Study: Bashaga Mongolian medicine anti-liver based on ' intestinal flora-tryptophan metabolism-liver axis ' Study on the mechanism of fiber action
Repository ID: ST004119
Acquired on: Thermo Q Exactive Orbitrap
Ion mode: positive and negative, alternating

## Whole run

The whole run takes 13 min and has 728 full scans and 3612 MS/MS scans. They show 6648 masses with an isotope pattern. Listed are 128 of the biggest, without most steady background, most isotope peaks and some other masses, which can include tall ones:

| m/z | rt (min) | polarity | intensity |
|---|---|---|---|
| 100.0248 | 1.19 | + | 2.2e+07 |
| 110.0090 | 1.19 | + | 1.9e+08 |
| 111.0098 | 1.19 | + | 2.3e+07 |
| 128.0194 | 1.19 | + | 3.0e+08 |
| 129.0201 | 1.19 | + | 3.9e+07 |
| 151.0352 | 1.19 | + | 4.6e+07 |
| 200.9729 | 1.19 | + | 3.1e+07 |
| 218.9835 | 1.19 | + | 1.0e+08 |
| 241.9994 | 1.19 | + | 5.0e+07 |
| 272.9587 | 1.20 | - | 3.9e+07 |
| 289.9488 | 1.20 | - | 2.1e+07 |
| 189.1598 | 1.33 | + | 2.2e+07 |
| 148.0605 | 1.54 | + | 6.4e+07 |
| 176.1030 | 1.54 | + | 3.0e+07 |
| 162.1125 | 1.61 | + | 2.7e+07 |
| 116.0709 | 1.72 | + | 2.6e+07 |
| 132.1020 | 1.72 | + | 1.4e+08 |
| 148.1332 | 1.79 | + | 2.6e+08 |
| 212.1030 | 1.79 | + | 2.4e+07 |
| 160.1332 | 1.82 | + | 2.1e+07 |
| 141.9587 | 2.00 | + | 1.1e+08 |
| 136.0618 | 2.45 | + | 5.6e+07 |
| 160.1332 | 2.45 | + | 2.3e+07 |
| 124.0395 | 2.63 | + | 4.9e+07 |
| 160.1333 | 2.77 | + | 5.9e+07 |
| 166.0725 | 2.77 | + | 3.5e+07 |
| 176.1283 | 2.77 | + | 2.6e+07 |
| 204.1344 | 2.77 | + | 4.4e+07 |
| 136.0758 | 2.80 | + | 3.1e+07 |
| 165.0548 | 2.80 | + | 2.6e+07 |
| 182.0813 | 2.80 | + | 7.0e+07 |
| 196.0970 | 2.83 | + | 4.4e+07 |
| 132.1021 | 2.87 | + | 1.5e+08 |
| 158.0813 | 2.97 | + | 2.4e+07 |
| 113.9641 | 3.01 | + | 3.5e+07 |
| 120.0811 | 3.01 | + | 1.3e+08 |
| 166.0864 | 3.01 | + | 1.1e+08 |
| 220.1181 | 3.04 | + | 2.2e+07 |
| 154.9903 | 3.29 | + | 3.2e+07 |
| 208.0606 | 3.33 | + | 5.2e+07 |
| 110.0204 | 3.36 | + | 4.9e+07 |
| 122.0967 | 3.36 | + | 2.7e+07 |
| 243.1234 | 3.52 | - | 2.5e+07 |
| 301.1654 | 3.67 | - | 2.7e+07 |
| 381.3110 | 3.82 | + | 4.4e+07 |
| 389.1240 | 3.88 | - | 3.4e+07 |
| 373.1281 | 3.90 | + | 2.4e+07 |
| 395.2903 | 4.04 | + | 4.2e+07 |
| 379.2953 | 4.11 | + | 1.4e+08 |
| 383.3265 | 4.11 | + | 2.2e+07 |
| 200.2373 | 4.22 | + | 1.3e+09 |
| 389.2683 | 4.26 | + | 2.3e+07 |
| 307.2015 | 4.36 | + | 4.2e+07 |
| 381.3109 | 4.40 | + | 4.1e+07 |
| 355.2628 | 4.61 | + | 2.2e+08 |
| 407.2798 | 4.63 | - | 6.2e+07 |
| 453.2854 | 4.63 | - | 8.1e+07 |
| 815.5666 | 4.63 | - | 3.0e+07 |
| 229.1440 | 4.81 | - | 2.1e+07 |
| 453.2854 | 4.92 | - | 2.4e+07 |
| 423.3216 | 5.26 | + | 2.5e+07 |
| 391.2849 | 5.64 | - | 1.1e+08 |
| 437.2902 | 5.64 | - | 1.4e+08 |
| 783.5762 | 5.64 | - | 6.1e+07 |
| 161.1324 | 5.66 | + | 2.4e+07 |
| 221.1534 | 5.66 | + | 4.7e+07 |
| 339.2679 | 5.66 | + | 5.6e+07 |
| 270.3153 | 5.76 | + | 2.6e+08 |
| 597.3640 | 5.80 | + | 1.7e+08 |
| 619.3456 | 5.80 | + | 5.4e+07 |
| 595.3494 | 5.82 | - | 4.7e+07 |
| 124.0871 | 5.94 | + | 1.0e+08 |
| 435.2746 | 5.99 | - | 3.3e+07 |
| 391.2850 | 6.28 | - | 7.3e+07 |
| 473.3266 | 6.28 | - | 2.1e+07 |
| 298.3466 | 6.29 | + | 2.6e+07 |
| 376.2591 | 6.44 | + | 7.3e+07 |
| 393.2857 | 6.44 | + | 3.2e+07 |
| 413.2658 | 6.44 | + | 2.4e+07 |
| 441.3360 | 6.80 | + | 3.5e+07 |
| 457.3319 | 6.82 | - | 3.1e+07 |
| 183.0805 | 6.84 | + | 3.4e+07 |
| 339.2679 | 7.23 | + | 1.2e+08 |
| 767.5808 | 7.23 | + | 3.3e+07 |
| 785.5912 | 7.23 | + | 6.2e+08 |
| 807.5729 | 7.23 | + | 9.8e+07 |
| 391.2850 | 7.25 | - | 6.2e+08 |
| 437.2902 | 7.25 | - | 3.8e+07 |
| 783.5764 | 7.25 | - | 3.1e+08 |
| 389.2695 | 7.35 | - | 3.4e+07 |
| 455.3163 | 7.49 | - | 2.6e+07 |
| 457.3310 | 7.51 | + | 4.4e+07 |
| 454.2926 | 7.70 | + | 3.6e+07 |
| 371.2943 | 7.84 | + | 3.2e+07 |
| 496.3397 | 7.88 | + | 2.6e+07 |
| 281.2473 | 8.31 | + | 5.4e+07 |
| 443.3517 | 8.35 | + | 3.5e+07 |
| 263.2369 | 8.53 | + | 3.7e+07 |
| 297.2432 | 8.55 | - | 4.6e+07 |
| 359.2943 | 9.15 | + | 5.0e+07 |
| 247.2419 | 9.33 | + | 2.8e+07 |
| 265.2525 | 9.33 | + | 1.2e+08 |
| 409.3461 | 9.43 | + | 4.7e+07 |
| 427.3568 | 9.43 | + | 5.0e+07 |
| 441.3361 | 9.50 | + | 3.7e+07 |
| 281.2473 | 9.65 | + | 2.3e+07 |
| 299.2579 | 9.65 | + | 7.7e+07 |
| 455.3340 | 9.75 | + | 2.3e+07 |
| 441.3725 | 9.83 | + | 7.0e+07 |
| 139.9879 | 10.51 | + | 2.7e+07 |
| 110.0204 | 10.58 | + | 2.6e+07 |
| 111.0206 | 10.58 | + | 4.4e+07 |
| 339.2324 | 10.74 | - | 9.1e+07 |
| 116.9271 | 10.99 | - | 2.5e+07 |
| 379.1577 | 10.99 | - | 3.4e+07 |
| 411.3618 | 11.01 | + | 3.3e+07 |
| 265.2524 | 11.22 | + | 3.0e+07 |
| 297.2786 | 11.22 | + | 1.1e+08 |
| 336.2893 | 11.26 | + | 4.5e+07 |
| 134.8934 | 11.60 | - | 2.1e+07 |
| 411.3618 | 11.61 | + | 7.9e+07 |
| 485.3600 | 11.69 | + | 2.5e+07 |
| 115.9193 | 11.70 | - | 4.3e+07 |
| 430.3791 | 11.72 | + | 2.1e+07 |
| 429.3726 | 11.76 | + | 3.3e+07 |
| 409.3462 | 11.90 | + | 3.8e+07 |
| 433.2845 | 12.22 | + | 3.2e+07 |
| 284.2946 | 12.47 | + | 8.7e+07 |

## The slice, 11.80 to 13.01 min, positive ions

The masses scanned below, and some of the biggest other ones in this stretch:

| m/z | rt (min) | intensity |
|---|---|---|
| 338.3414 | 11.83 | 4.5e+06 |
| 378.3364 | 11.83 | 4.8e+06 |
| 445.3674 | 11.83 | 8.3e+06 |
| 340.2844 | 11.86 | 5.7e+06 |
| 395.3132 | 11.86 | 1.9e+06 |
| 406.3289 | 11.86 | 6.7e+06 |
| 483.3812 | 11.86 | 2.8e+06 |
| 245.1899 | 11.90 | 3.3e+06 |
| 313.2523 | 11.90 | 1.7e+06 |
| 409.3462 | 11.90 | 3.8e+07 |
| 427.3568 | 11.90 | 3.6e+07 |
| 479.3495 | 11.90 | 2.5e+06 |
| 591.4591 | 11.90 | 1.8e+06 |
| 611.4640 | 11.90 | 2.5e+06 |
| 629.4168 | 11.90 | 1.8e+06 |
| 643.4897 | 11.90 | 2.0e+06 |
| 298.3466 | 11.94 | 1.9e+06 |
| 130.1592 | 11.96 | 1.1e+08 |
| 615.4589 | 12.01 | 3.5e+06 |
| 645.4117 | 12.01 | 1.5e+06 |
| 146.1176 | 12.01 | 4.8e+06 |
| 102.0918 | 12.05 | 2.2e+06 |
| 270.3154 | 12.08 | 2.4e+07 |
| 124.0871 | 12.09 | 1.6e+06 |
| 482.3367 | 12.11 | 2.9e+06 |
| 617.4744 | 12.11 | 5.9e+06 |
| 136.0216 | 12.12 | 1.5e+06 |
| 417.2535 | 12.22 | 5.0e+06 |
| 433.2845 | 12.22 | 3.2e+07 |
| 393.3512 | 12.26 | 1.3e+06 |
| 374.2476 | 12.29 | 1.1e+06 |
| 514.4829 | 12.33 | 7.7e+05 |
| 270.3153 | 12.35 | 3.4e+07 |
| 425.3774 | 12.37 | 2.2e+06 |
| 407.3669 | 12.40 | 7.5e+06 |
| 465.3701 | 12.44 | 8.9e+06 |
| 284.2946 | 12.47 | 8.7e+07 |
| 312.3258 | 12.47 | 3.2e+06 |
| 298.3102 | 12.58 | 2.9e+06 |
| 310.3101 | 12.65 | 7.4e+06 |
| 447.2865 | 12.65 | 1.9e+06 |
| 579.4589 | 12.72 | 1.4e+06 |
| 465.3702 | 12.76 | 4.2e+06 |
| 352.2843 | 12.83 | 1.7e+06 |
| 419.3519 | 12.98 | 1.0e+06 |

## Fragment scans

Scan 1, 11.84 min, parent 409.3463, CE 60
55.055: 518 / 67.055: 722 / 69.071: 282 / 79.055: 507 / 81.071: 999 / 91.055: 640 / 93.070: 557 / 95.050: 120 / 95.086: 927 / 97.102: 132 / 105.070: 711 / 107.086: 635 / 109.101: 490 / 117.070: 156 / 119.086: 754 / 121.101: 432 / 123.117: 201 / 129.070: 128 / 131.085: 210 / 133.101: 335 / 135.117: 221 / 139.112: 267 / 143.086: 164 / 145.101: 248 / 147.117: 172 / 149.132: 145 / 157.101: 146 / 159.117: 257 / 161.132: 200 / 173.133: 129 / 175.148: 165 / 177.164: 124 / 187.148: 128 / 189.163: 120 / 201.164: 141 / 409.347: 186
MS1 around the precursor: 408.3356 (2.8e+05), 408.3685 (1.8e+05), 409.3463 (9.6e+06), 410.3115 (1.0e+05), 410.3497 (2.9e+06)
Ion formula C29H45O+; adduct and structure open. Confidence 0.99.
Assigned peaks:
- 55.055 = C4H7+
- 67.055 = C5H7+
- 69.071 = C5H9+
- 79.055 = C6H7+
- 81.071 = C6H9+
- 91.055 = C7H7+
- 93.070 = C7H9+
- 95.050 = C6H7O+
- 95.086 = C7H11+
- 97.102 = C7H13+
- 105.070 = C8H9+
- 107.086 = C8H11+
- 109.101 = C8H13+
- 117.070 = C9H9+
- 119.086 = C9H11+
- 121.101 = C9H13+
- 123.117 = C9H15+
- 129.070 = C10H9+
- 131.085 = C10H11+
- 133.101 = C10H13+
- 135.117 = C10H15+
- 139.112 = C9H15O+
- 143.086 = C11H11+
- 145.101 = C11H13+
- 147.117 = C11H15+
- 149.132 = C11H17+
- 157.101 = C12H13+
- 159.117 = C12H15+
- 161.132 = C12H17+
- 173.133 = C13H17+
- 175.148 = C13H19+
- 177.164 = C13H21+
- 187.148 = C14H19+
- 201.164 = C15H21+
- 409.347 = C29H45O+ precursor

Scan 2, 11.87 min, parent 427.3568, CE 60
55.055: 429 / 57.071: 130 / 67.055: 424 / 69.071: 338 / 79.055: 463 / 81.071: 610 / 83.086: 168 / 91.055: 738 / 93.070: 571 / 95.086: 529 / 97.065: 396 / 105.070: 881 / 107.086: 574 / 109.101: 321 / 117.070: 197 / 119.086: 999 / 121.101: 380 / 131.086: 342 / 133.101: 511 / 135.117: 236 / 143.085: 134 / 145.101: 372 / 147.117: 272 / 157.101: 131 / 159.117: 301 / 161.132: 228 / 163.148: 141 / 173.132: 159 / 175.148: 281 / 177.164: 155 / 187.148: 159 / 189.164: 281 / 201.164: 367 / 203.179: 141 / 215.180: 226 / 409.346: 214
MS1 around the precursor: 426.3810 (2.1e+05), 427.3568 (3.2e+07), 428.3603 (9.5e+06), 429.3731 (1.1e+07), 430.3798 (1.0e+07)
Ion formula C29H47O2+; adduct and structure open. Confidence 0.99.
Assigned peaks:
- 55.055 = C4H7+
- 57.071 = C4H9+
- 67.055 = C5H7+
- 69.071 = C5H9+
- 79.055 = C6H7+
- 81.071 = C6H9+
- 83.086 = C6H11+
- 91.055 = C7H7+
- 93.070 = C7H9+
- 95.086 = C7H11+
- 97.065 = C6H9O+
- 105.070 = C8H9+
- 107.086 = C8H11+
- 109.101 = C8H13+
- 117.070 = C9H9+
- 119.086 = C9H11+
- 121.101 = C9H13+
- 131.086 = C10H11+
- 133.101 = C10H13+
- 135.117 = C10H15+
- 143.085 = C11H11+
- 145.101 = C11H13+
- 147.117 = C11H15+
- 157.101 = C12H13+
- 159.117 = C12H15+
- 163.148 = C12H19+
- 175.148 = C13H19+
- 177.164 = C13H21+
- 189.164 = C14H21+
- 215.180 = C16H23+

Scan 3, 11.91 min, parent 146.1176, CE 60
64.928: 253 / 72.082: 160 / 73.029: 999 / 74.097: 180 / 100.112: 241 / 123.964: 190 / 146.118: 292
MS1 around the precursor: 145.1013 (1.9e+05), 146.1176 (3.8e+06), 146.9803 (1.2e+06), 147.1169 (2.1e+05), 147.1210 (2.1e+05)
Ion formula C7H16NO2+; adduct and structure open. Confidence 1.00.
Assigned peaks:
- 72.082 = C4H10N+
- 73.029 = C3H5O2+
- 74.097 = C4H12N+
- 100.112 = C6H14N+
- 146.118 = C7H16NO2+ precursor

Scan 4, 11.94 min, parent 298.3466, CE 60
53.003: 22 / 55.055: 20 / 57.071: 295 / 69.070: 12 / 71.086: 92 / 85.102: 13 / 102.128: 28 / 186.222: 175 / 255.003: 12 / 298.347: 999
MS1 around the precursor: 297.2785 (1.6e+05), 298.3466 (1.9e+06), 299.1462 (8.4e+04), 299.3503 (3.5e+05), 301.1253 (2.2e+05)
Ion formula C20H44N+; adduct and structure open. Confidence 1.00. Likely class: Organonitrogen compounds.
Assigned peaks:
- 55.055 = C4H7+
- 57.071 = C4H9+
- 69.070 = C5H9+
- 71.086 = C5H11+
- 85.102 = C6H13+
- 102.128 = C6H16N+
- 186.222 = C12H28N+
- 298.347 = C20H44N+ precursor

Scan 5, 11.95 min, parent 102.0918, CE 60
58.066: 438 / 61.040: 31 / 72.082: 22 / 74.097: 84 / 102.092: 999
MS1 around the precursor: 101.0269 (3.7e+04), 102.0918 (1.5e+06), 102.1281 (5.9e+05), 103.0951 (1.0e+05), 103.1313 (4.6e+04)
Ion formula C5H12NO+; adduct and structure open. Confidence 1.00.
Assigned peaks:
- 58.066 = C3H8N+
- 72.082 = C4H10N+
- 74.097 = C4H12N+
- 102.092 = C5H12NO+ precursor

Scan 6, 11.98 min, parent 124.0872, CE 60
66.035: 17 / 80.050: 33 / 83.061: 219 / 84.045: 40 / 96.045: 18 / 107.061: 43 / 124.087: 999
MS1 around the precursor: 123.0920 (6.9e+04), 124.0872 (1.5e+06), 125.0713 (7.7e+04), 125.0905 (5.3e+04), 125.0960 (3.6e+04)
Ion formula C6H10N3+; adduct and structure open. Confidence 1.00.
Assigned peaks:
- 66.035 = C4H4N+
- 80.050 = C5H6N+
- 83.061 = C4H7N2+
- 107.061 = C6H7N2+
- 124.087 = C6H10N3+ precursor

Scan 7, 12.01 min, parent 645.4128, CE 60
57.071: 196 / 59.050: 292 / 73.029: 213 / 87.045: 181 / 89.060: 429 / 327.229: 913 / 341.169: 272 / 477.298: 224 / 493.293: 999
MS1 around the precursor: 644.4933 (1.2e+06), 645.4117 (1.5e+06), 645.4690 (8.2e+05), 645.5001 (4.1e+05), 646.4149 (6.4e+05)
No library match. No confident formula. Small ions: 89.060 C4H9O2+, 87.045 C4H7O2+.

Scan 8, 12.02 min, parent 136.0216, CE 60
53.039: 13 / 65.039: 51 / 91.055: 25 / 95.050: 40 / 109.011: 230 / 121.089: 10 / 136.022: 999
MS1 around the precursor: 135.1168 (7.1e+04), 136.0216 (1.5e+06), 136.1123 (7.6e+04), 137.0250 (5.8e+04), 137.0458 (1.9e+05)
Ion formula C7H6NS+; adduct and structure open. Confidence 1.00. Likely class: Benzothiazoles.
Assigned peaks:
- 65.039 = C5H5+
- 109.011 = C6H5S+
- 136.022 = C7H6NS+ precursor

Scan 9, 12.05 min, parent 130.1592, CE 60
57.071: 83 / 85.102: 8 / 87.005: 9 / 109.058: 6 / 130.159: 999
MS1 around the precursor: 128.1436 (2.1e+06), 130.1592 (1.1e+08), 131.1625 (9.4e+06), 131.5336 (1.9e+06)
Ion formula C8H20N+; adduct and structure open. Confidence 0.96. Likely class: Organonitrogen compounds.
Assigned peaks:
- 57.071 = C4H9+
- 85.102 = C6H13+
- 130.159 = C8H20N+ precursor

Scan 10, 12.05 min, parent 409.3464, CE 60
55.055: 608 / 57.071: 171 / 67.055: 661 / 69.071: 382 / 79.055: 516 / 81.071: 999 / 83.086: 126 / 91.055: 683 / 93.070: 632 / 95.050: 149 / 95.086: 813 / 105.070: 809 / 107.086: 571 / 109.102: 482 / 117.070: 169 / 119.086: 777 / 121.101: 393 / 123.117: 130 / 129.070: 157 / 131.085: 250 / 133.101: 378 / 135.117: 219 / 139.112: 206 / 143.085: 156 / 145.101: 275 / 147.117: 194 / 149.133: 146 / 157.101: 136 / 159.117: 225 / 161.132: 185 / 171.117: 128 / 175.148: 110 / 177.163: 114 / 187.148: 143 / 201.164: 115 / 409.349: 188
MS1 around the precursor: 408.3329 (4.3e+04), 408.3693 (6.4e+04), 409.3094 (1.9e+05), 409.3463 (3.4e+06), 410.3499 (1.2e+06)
Ion formula C29H45O+; adduct and structure open. Confidence 0.99.
Assigned peaks:
- 55.055 = C4H7+
- 57.071 = C4H9+
- 67.055 = C5H7+
- 69.071 = C5H9+
- 79.055 = C6H7+
- 81.071 = C6H9+
- 83.086 = C6H11+
- 91.055 = C7H7+
- 93.070 = C7H9+
- 95.050 = C6H7O+
- 95.086 = C7H11+
- 105.070 = C8H9+
- 107.086 = C8H11+
- 109.102 = C8H13+
- 117.070 = C9H9+
- 119.086 = C9H11+
- 121.101 = C9H13+
- 123.117 = C9H15+
- 129.070 = C10H9+
- 131.085 = C10H11+
- 133.101 = C10H13+
- 135.117 = C10H15+
- 139.112 = C9H15O+
- 143.085 = C11H11+
- 145.101 = C11H13+
- 147.117 = C11H15+
- 149.133 = C11H17+
- 157.101 = C12H13+
- 159.117 = C12H15+
- 161.132 = C12H17+
- 171.117 = C13H15+
- 187.148 = C14H19+
- 201.164 = C15H21+
- 409.349 = C29H45O+ precursor

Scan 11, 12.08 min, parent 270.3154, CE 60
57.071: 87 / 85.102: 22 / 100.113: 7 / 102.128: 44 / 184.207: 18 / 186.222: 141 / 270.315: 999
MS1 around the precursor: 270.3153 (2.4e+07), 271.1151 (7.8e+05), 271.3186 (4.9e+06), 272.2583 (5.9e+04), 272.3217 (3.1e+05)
Ion formula C18H40N+; adduct and structure open. Confidence 1.00.
Assigned peaks:
- 57.071 = C4H9+
- 85.102 = C6H13+
- 100.113 = C6H14N+
- 102.128 = C6H16N+
- 184.207 = C12H26N+
- 186.222 = C12H28N+
- 270.315 = C18H40N+ precursor

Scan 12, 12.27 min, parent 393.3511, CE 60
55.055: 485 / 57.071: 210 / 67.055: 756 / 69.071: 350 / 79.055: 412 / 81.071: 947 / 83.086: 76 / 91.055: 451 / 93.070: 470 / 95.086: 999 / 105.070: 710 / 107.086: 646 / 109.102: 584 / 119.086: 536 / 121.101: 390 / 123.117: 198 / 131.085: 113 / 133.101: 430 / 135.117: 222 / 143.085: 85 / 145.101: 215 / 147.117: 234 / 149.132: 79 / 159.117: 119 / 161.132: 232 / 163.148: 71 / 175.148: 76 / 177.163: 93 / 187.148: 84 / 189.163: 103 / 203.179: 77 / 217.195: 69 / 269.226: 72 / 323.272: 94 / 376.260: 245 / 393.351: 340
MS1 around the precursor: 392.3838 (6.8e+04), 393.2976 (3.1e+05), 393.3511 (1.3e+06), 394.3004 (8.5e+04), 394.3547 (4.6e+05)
Ion formula probably C29H45+. Confidence 0.74.
Assigned peaks:
- 55.055 = C4H7+
- 57.071 = C4H9+
- 67.055 = C5H7+
- 69.071 = C5H9+
- 79.055 = C6H7+
- 81.071 = C6H9+
- 83.086 = C6H11+
- 91.055 = C7H7+
- 93.070 = C7H9+
- 95.086 = C7H11+
- 105.070 = C8H9+
- 107.086 = C8H11+
- 109.102 = C8H13+
- 119.086 = C9H11+
- 121.101 = C9H13+
- 123.117 = C9H15+
- 131.085 = C10H11+
- 133.101 = C10H13+
- 135.117 = C10H15+
- 143.085 = C11H11+
- 145.101 = C11H13+
- 147.117 = C11H15+
- 149.132 = C11H17+
- 159.117 = C12H15+
- 163.148 = C12H19+
- 187.148 = C14H19+
- 203.179 = C15H23+
- 217.195 = C16H25+
- 393.351 = C29H45+ precursor

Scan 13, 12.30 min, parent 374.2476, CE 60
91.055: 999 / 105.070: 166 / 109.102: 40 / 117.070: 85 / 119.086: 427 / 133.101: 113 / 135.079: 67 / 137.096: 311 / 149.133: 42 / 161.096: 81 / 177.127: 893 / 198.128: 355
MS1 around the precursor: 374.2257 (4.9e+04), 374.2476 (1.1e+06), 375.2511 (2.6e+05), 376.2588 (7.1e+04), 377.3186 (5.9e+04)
Ion C26H32NO+, likely [M+H]+ of C26H31NO; structure open. Confidence 0.86.
Assigned peaks:
- 91.055 = C7H7+
- 105.070 = C8H9+
- 109.102 = C8H13+
- 117.070 = C9H9+
- 119.086 = C9H11+
- 133.101 = C10H13+
- 137.096 = C9H13O+
- 149.133 = C11H17+
- 161.096 = C11H13O+
- 177.127 = C12H17O+
- 198.128 = C14H16N+

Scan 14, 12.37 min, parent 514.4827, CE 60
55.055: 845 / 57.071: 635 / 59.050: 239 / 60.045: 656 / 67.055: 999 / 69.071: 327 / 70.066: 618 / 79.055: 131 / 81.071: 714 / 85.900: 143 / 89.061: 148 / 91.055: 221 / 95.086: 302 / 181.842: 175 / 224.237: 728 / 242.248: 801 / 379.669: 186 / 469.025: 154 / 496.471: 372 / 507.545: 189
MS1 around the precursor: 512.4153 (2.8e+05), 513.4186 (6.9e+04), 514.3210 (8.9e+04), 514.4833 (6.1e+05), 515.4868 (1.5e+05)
Tentatively the lipid Cer 31:0;O3 (C31H63NO4, [M+H]+). Confidence 0.62.
Assigned peaks:
- 55.055 = C4H7+
- 57.071 = C4H9+
- 59.050 = C3H7O+
- 60.045 = C2H6NO+
- 67.055 = C5H7+
- 69.071 = C5H9+
- 70.066 = C4H8N+
- 79.055 = C6H7+
- 81.071 = C6H9+
- 91.055 = C7H7+
- 95.086 = C7H11+

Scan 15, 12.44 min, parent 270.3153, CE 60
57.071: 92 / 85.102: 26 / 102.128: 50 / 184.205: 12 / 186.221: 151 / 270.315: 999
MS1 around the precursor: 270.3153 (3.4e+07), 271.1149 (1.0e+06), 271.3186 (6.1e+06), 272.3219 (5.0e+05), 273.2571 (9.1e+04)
Ion formula C18H40N+; adduct and structure open. Confidence 1.00. Likely class: Organonitrogen compounds.
Assigned peaks:
- 57.071 = C4H9+
- 85.102 = C6H13+
- 102.128 = C6H16N+
- 270.315 = C18H40N+ precursor

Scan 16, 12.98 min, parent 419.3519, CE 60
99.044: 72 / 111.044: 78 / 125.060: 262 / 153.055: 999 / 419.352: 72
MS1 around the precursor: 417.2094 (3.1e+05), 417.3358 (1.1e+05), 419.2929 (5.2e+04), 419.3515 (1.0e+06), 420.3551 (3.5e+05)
Ion C27H47O3+, likely [M+H]+ of C27H46O3; structure open. Confidence 0.89.
Ranked candidates for C27H46O3 [M+H]+:
- 8% CCCCCCCCCCCCCCCCCCCCC1=CC(=O)C=C(OC)C1=O (in silico)
- 4% COc1c(O)cc(O)cc1CCC(C)CCCC(C)CCCC(C)CCC=C(C)C
- 88% not listed
Assigned peaks:
- 99.044 = C5H7O2+
- 111.044 = C6H7O2+
- 125.060 = C7H9O2+
- 153.055 = C8H9O3+
- 419.352 = C27H47O3+ precursor

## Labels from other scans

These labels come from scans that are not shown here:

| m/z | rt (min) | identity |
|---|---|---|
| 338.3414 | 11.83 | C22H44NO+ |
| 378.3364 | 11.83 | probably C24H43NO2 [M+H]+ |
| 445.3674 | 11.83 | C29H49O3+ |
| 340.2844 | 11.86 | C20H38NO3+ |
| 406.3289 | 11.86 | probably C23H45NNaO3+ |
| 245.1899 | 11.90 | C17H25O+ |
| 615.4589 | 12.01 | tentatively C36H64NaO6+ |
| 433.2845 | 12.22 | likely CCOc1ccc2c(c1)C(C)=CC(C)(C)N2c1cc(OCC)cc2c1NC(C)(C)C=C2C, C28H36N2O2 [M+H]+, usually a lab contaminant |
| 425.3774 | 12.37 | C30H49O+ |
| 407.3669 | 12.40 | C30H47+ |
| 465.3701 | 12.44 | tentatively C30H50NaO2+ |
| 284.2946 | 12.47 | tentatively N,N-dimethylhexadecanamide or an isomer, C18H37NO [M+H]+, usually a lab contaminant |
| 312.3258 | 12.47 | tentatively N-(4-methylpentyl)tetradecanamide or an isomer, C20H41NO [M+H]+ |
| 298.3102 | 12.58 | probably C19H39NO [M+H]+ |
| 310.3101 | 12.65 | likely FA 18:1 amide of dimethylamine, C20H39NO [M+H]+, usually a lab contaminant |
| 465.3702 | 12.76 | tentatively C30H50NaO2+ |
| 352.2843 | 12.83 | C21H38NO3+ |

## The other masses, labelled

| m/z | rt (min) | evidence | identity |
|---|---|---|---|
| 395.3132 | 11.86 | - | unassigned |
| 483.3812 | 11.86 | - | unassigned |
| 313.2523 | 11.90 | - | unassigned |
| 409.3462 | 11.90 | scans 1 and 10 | C29H45O+ |
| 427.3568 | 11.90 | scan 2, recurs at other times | C29H47O2+ (perhaps background, or a peak's tail) |
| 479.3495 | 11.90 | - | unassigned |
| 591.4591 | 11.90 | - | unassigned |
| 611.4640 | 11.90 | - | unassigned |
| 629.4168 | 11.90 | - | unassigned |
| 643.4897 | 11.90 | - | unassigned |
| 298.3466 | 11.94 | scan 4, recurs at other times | C20H44N+ (perhaps background, or a peak's tail) |
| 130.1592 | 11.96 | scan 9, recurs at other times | C8H20N+ (perhaps background, or a peak's tail) |
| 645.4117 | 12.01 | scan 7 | unassigned |
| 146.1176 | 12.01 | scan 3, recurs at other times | C7H16NO2+ (perhaps background, or a peak's tail) |
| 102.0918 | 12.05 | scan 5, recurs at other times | C5H12NO+ (perhaps background, or a peak's tail) |
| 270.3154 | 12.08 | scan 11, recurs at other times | C18H40N+ (perhaps background, or a peak's tail) |
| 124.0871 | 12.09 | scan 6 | C6H10N3+ |
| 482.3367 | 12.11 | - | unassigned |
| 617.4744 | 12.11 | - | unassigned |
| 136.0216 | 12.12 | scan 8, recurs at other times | C7H6NS+ (perhaps background, or a peak's tail) |
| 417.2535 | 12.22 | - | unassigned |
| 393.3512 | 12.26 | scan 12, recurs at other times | tentatively C29H45+ (perhaps background, or a peak's tail) |
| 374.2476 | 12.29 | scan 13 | probably C26H31NO [M+H]+ |
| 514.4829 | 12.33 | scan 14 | tentatively Cer 31:0;O3, C31H63NO4 [M+H]+ |
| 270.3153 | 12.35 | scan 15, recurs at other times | C18H40N+ (perhaps background, or a peak's tail) |
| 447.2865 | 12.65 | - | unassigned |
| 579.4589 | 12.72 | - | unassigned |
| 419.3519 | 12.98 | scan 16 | probably C27H46O3 [M+H]+ |